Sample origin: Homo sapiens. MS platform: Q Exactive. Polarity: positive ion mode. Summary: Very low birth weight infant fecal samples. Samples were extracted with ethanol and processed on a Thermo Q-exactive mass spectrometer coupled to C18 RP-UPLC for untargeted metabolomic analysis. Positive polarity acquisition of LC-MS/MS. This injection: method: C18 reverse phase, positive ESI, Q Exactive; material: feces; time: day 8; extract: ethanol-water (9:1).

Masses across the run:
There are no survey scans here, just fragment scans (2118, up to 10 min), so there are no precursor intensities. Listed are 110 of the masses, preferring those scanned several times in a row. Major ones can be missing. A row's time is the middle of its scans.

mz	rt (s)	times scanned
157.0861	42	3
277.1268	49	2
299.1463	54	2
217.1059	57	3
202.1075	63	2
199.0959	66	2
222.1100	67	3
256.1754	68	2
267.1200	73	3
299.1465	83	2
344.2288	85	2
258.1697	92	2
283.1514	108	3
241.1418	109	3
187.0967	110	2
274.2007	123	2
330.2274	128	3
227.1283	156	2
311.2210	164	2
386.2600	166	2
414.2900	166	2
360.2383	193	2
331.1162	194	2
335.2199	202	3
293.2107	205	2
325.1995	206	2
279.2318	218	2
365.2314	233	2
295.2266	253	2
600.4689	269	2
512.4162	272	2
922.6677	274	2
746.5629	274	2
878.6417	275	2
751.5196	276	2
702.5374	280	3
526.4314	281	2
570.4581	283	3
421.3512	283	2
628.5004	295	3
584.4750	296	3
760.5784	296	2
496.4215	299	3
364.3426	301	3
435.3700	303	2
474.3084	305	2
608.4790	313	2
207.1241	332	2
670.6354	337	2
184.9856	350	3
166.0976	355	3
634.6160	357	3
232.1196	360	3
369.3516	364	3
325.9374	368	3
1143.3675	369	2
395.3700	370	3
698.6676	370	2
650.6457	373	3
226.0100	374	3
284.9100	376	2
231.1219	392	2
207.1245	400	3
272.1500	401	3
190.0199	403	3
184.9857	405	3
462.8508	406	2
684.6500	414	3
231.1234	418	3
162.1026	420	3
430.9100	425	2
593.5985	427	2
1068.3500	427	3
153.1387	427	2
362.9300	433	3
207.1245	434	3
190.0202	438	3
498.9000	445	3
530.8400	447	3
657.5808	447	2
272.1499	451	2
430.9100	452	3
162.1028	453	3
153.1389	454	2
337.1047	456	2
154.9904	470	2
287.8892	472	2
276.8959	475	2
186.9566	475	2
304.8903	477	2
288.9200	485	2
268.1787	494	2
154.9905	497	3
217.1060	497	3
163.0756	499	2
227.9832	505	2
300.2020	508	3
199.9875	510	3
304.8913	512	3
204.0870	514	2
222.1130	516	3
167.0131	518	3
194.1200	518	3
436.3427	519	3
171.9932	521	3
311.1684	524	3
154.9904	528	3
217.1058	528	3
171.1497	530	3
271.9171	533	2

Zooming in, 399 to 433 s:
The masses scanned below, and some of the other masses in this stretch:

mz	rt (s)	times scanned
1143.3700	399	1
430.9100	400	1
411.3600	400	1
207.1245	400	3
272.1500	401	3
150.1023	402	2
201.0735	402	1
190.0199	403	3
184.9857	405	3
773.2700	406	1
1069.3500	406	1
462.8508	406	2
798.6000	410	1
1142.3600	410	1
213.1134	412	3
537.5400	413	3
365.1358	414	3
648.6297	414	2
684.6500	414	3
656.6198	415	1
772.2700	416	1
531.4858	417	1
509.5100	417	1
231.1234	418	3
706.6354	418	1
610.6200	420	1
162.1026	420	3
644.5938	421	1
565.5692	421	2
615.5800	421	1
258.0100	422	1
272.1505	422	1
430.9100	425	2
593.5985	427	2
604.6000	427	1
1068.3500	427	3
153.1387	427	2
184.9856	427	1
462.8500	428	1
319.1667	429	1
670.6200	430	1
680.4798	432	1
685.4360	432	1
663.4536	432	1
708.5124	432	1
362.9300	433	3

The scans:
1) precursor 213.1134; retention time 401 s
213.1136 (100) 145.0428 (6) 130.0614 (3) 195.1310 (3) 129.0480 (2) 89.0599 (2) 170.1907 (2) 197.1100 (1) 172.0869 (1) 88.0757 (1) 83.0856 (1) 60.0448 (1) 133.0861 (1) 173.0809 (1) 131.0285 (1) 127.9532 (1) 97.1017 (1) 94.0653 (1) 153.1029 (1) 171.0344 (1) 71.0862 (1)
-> Best ion formula, uncertain: C12H13N4+. Another ion of the same compound would help confirm this.

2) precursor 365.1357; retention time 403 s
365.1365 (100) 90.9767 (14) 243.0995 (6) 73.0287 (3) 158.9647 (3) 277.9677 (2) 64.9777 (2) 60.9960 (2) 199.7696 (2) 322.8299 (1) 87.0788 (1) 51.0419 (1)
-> Best ion formula, uncertain: C20H22NaO5+. Another ion of the same compound would help confirm this.

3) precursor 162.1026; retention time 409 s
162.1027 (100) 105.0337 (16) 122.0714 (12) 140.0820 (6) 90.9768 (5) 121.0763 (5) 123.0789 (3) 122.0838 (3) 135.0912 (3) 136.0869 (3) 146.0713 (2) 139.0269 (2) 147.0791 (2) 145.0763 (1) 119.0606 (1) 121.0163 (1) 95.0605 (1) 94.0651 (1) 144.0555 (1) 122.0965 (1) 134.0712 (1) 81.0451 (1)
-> Likely formula C9H11N3 ([M+H]+, ion C9H12N3+). Estimated probability 0.90.
Assigned peaks: 94.0651: C6H8N+ | 95.0605: C5H7N2+ | 119.0606: C7H7N2+ | 121.0763: C7H9N2+ | 122.0714: C6H8N3+ | 122.0838: C7H10N2+• | 122.0965: C8H12N+ | 123.0789: C6H9N3+• | 135.0912: C8H11N2+ | 136.0869: C7H10N3+ | 145.0763: C9H9N2+ | 146.0713: C8H8N3+ | 162.1027: C9H12N3+ precursor

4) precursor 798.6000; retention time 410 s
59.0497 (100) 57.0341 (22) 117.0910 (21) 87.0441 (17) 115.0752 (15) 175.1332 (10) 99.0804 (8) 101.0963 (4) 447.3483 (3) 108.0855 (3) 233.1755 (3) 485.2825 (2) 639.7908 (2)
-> Low-mass fragments fit 87.0441 C4H7O2+, 59.0497 C3H7O+, 57.0341 C3H5O+. Formula: undetermined. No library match.

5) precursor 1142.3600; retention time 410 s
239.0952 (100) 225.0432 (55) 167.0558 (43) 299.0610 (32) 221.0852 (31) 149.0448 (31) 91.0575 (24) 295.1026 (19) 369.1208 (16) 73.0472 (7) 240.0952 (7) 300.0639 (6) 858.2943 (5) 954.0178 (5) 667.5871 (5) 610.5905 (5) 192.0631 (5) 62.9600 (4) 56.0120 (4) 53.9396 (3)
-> Reads as siloxane background ion. Estimated probability 0.95.

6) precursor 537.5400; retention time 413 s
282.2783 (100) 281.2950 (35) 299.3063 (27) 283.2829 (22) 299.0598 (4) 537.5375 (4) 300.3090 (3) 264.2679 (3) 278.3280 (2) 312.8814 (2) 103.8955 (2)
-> Tentatively N-[2-(hexadecanoylamino)ethyl]hexadecanamide, CCCCCCCCCCCCCCCC(=O)NCCNC(=O)CCCCCCCCCCCCCCC or a related isomer (C34H68N2O2, [M+H]+). Estimated probability 0.68.
Assigned peaks: 281.2950: C18H37N2+ | 282.2783: C18H36NO+ | 299.3063: C18H39N2O+ | 537.5375: C34H69N2O2+ precursor

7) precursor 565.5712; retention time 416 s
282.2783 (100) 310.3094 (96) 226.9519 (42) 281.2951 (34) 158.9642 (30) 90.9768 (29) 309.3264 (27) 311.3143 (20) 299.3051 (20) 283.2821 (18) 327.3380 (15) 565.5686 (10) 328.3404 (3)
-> Likely N-[2-(hexadecanoylamino)ethyl]octadecanamide, CCCCCCCCCCCCCCCCCC(=O)NCCNC(=O)CCCCCCCCCCCCCCC or a close isomer (C36H72N2O2, [M+H]+). Estimated probability 0.72.
Assigned peaks: 281.2951: C18H37N2+ | 282.2783: C18H36NO+ | 299.3051: C18H39N2O+ | 309.3264: C20H41N2+ | 310.3094: C20H40NO+ | 327.3380: C20H43N2O+ | 565.5686: C36H73N2O2+ precursor

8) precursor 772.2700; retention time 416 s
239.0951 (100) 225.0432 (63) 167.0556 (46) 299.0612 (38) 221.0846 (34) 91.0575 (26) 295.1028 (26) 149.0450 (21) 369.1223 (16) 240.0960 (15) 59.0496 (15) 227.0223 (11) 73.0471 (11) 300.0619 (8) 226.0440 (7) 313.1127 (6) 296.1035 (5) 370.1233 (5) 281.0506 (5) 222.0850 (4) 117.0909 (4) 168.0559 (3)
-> Reads as siloxane background ion. Estimated probability 0.95.

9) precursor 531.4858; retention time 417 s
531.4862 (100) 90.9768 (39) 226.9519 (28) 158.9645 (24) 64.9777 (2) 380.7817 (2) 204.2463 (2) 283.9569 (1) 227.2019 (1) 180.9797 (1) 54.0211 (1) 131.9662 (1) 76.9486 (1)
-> The ion is C32H64N2NaO2+. Another ion of the same compound would help confirm this.

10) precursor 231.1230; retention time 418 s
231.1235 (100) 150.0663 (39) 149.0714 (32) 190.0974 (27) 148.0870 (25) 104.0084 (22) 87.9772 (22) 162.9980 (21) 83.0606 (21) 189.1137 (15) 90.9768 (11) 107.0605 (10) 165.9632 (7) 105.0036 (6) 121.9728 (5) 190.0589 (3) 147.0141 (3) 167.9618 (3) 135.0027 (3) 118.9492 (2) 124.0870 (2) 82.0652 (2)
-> Best ion formula, uncertain: C12H15N4O+. Estimated probability 0.64.
Assigned peaks: 83.0606: C4H7N2+ | 107.0605: C6H7N2+ | 124.0870: C6H10N3+ | 148.0870: C8H10N3+ | 149.0714: C8H9N2O+ | 150.0663: C7H8N3O+ | 189.1137: C10H13N4+ | 190.0974: C10H12N3O+ | 231.1235: C12H15N4O+ precursor

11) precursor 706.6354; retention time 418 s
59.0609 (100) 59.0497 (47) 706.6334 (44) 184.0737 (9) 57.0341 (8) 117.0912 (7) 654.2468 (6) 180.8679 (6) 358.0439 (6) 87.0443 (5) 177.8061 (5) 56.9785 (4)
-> Best ion formula, uncertain: C42H85NNaO5+. Another ion of the same compound would help confirm this. Much of the strong signal is not assigned to this ion.

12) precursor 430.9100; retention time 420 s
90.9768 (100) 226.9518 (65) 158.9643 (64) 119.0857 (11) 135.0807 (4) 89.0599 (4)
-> Reads as salt cluster ion. Estimated probability 0.80.

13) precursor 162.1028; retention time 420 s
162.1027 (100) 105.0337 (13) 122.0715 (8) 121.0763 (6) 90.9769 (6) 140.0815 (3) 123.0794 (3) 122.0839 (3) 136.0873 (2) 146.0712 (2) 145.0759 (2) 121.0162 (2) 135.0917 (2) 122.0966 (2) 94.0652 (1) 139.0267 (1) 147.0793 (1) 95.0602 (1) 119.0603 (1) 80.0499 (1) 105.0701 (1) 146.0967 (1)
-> The ion is C9H12N3+. Estimated probability 0.96.
Assigned peaks: 80.0499: C5H6N+ | 94.0652: C6H8N+ | 95.0602: C5H7N2+ | 105.0701: C8H9+ | 119.0603: C7H7N2+ | 121.0763: C7H9N2+ | 122.0715: C6H8N3+ | 122.0839: C7H10N2+• | 122.0966: C8H12N+ | 123.0794: C6H9N3+• | 135.0917: C8H11N2+ | 136.0873: C7H10N3+ | 145.0759: C9H9N2+ | 146.0712: C8H8N3+ | 162.1027: C9H12N3+ precursor

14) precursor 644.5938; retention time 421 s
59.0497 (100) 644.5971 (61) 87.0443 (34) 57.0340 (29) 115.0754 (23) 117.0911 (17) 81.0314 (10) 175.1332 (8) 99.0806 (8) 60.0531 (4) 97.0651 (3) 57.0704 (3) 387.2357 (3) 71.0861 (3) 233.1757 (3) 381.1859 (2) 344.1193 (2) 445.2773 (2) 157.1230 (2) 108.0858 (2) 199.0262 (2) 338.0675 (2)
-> Likely the lipid Cer 40:1;O2 (C40H79NO3, [M+Na]+). Another ion of the same compound would help confirm this. Estimated probability 0.83.
Assigned peaks: 57.0340: C3H5O+ | 59.0497: C3H7O+ | 81.0314: C3H6NaO+ | 87.0443: C4H7O2+ | 99.0806: C6H11O+ | 115.0754: C6H11O2+ | 117.0911: C6H13O2+ | 175.1332: C9H19O3+ | 644.5971: C40H79NNaO3+ precursor

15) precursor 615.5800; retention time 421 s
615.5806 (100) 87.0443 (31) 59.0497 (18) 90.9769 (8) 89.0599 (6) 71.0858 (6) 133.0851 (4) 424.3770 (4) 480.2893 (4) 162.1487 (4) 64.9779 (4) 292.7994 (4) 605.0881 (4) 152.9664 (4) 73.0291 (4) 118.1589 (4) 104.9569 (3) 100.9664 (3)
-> Reads as inorganic or metal-containing ion. This scan alone may not settle the call. Estimated probability 0.78.

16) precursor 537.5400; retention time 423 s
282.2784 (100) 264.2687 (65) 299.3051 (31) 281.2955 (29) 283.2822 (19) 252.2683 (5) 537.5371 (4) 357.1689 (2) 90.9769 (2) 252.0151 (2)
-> Tentatively N-[2-(hexadecanoylamino)ethyl]hexadecanamide, CCCCCCCCCCCCCCCC(=O)NCCNC(=O)CCCCCCCCCCCCCCC or a related isomer (C34H68N2O2, [M+H]+). Estimated probability 0.69.
Assigned peaks: 252.2683: C17H34N+ | 264.2687: C18H34N+ | 281.2955: C18H37N2+ | 282.2784: C18H36NO+ | 299.3051: C18H39N2O+ | 537.5371: C34H69N2O2+ precursor

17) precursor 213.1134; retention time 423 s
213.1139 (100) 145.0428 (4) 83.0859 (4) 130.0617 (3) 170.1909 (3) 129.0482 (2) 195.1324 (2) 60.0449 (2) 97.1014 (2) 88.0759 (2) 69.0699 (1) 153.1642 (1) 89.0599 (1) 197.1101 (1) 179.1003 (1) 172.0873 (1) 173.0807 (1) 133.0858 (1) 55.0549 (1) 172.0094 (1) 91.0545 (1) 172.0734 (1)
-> Best ion formula, uncertain: C12H13N4+. Another ion of the same compound would help confirm this.

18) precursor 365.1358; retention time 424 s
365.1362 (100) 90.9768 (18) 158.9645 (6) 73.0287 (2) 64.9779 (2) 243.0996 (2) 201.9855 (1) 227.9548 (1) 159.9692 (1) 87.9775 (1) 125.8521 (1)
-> The ion is C20H22NaO5+. Another ion of the same compound would help confirm this.

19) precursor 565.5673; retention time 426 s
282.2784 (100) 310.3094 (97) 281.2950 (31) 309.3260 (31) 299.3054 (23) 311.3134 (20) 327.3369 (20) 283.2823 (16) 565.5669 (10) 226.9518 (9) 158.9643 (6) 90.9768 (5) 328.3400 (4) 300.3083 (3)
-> Likely N-[2-(hexadecanoylamino)ethyl]octadecanamide, CCCCCCCCCCCCCCCCCC(=O)NCCNC(=O)CCCCCCCCCCCCCCC or a close isomer (C36H72N2O2, [M+H]+). Estimated probability 0.73.
Assigned peaks: 281.2950: C18H37N2+ | 282.2784: C18H36NO+ | 299.3054: C18H39N2O+ | 309.3260: C20H41N2+ | 310.3094: C20H40NO+ | 327.3369: C20H43N2O+ | 565.5669: C36H73N2O2+ precursor

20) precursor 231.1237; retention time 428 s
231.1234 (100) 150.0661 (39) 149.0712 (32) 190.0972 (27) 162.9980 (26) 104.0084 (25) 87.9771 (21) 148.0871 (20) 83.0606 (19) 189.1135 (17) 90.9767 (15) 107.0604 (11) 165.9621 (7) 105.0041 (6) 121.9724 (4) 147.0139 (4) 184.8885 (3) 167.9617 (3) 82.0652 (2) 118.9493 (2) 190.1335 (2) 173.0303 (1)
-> Best ion formula, uncertain: C12H15N4O+. This spectrum alone may not be enough to confirm it. Estimated probability 0.81.
Assigned peaks: 82.0652: C5H8N+ | 83.0606: C4H7N2+ | 107.0604: C6H7N2+ | 148.0871: C8H10N3+ | 149.0712: C8H9N2O+ | 150.0661: C7H8N3O+ | 189.1135: C10H13N4+ | 190.0972: C10H12N3O+ | 231.1234: C12H15N4O+ precursor

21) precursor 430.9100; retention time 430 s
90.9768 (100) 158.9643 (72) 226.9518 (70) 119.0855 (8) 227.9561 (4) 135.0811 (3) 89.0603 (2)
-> Reads as salt cluster ion. Estimated probability 0.80.

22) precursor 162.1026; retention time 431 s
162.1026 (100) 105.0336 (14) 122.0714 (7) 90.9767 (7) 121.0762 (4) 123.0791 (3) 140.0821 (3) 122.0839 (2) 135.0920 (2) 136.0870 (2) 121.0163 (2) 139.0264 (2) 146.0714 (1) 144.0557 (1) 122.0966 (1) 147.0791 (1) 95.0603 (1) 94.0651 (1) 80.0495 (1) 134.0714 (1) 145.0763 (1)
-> Likely formula C9H11N3 ([M+H]+, ion C9H12N3+).

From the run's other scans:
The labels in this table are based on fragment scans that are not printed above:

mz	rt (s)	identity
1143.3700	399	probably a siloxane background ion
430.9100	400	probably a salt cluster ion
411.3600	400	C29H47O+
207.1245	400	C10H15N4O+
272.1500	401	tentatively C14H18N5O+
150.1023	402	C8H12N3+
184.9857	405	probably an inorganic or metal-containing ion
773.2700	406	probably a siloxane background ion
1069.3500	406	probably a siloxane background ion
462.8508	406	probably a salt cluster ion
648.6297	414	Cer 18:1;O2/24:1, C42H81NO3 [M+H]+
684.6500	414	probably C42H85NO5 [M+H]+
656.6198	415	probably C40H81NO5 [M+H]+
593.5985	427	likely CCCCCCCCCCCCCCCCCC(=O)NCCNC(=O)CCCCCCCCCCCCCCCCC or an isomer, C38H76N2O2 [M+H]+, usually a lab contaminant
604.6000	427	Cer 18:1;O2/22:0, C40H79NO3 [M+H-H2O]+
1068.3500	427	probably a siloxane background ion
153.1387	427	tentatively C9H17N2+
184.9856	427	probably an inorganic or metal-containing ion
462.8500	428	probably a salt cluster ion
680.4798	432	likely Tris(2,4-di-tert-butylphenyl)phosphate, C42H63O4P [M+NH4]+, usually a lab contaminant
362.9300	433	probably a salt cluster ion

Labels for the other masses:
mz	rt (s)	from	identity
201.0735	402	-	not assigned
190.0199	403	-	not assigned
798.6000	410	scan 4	not assigned
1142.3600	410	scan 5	probably a siloxane background ion
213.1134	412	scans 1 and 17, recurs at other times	tentatively C12H13N4+ (perhaps background, or a peak's tail)
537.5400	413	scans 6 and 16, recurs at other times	tentatively N-[2-(hexadecanoylamino)ethyl]hexadecanamide or an isomer, C34H68N2O2 [M+H]+, usually a lab contaminant (perhaps background, or a peak's tail)
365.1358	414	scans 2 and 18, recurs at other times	tentatively C20H22NaO5+ (perhaps background, or a peak's tail)
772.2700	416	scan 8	probably a siloxane background ion
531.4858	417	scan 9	probably C32H64N2NaO2+
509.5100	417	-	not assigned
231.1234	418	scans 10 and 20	tentatively C12H15N4O+
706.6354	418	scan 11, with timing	probably [M+Na]+ of the molecule that gives 684.6500 (C42H85NO5)
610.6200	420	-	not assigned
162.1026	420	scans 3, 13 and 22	probably C9H11N3 [M+H]+
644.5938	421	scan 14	likely Cer 40:1;O2, C40H79NO3 [M+Na]+
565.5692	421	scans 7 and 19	likely N-[2-(hexadecanoylamino)ethyl]octadecanamide or an isomer, C36H72N2O2 [M+H]+, usually a lab contaminant
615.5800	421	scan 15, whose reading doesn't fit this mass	not assigned
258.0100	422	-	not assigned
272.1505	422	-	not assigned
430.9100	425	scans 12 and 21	probably a salt cluster ion
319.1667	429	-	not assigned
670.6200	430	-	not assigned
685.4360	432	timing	probably [M+Na]+ of the molecule that gives 680.4798 (likely Tris(2,4-di-tert-butylphenyl)phosphate), usually a lab contaminant
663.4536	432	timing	probably [M+H]+ of the molecule that gives 680.4798 (likely Tris(2,4-di-tert-butylphenyl)phosphate), usually a lab contaminant
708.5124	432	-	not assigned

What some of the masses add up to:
- At 414 s, 2 masses probably come from one molecule, C42H85NO5: 684.6500 [M+H]+ and 706.6354 [M+Na]+.
- At 432 s, 3 masses probably come from one molecule, likely Tris(2,4-di-tert-butylphenyl)phosphate (C42H63O4P), usually a lab contaminant: 680.4798 [M+NH4]+, 663.4536 [M+H]+ and 685.4360 [M+Na]+.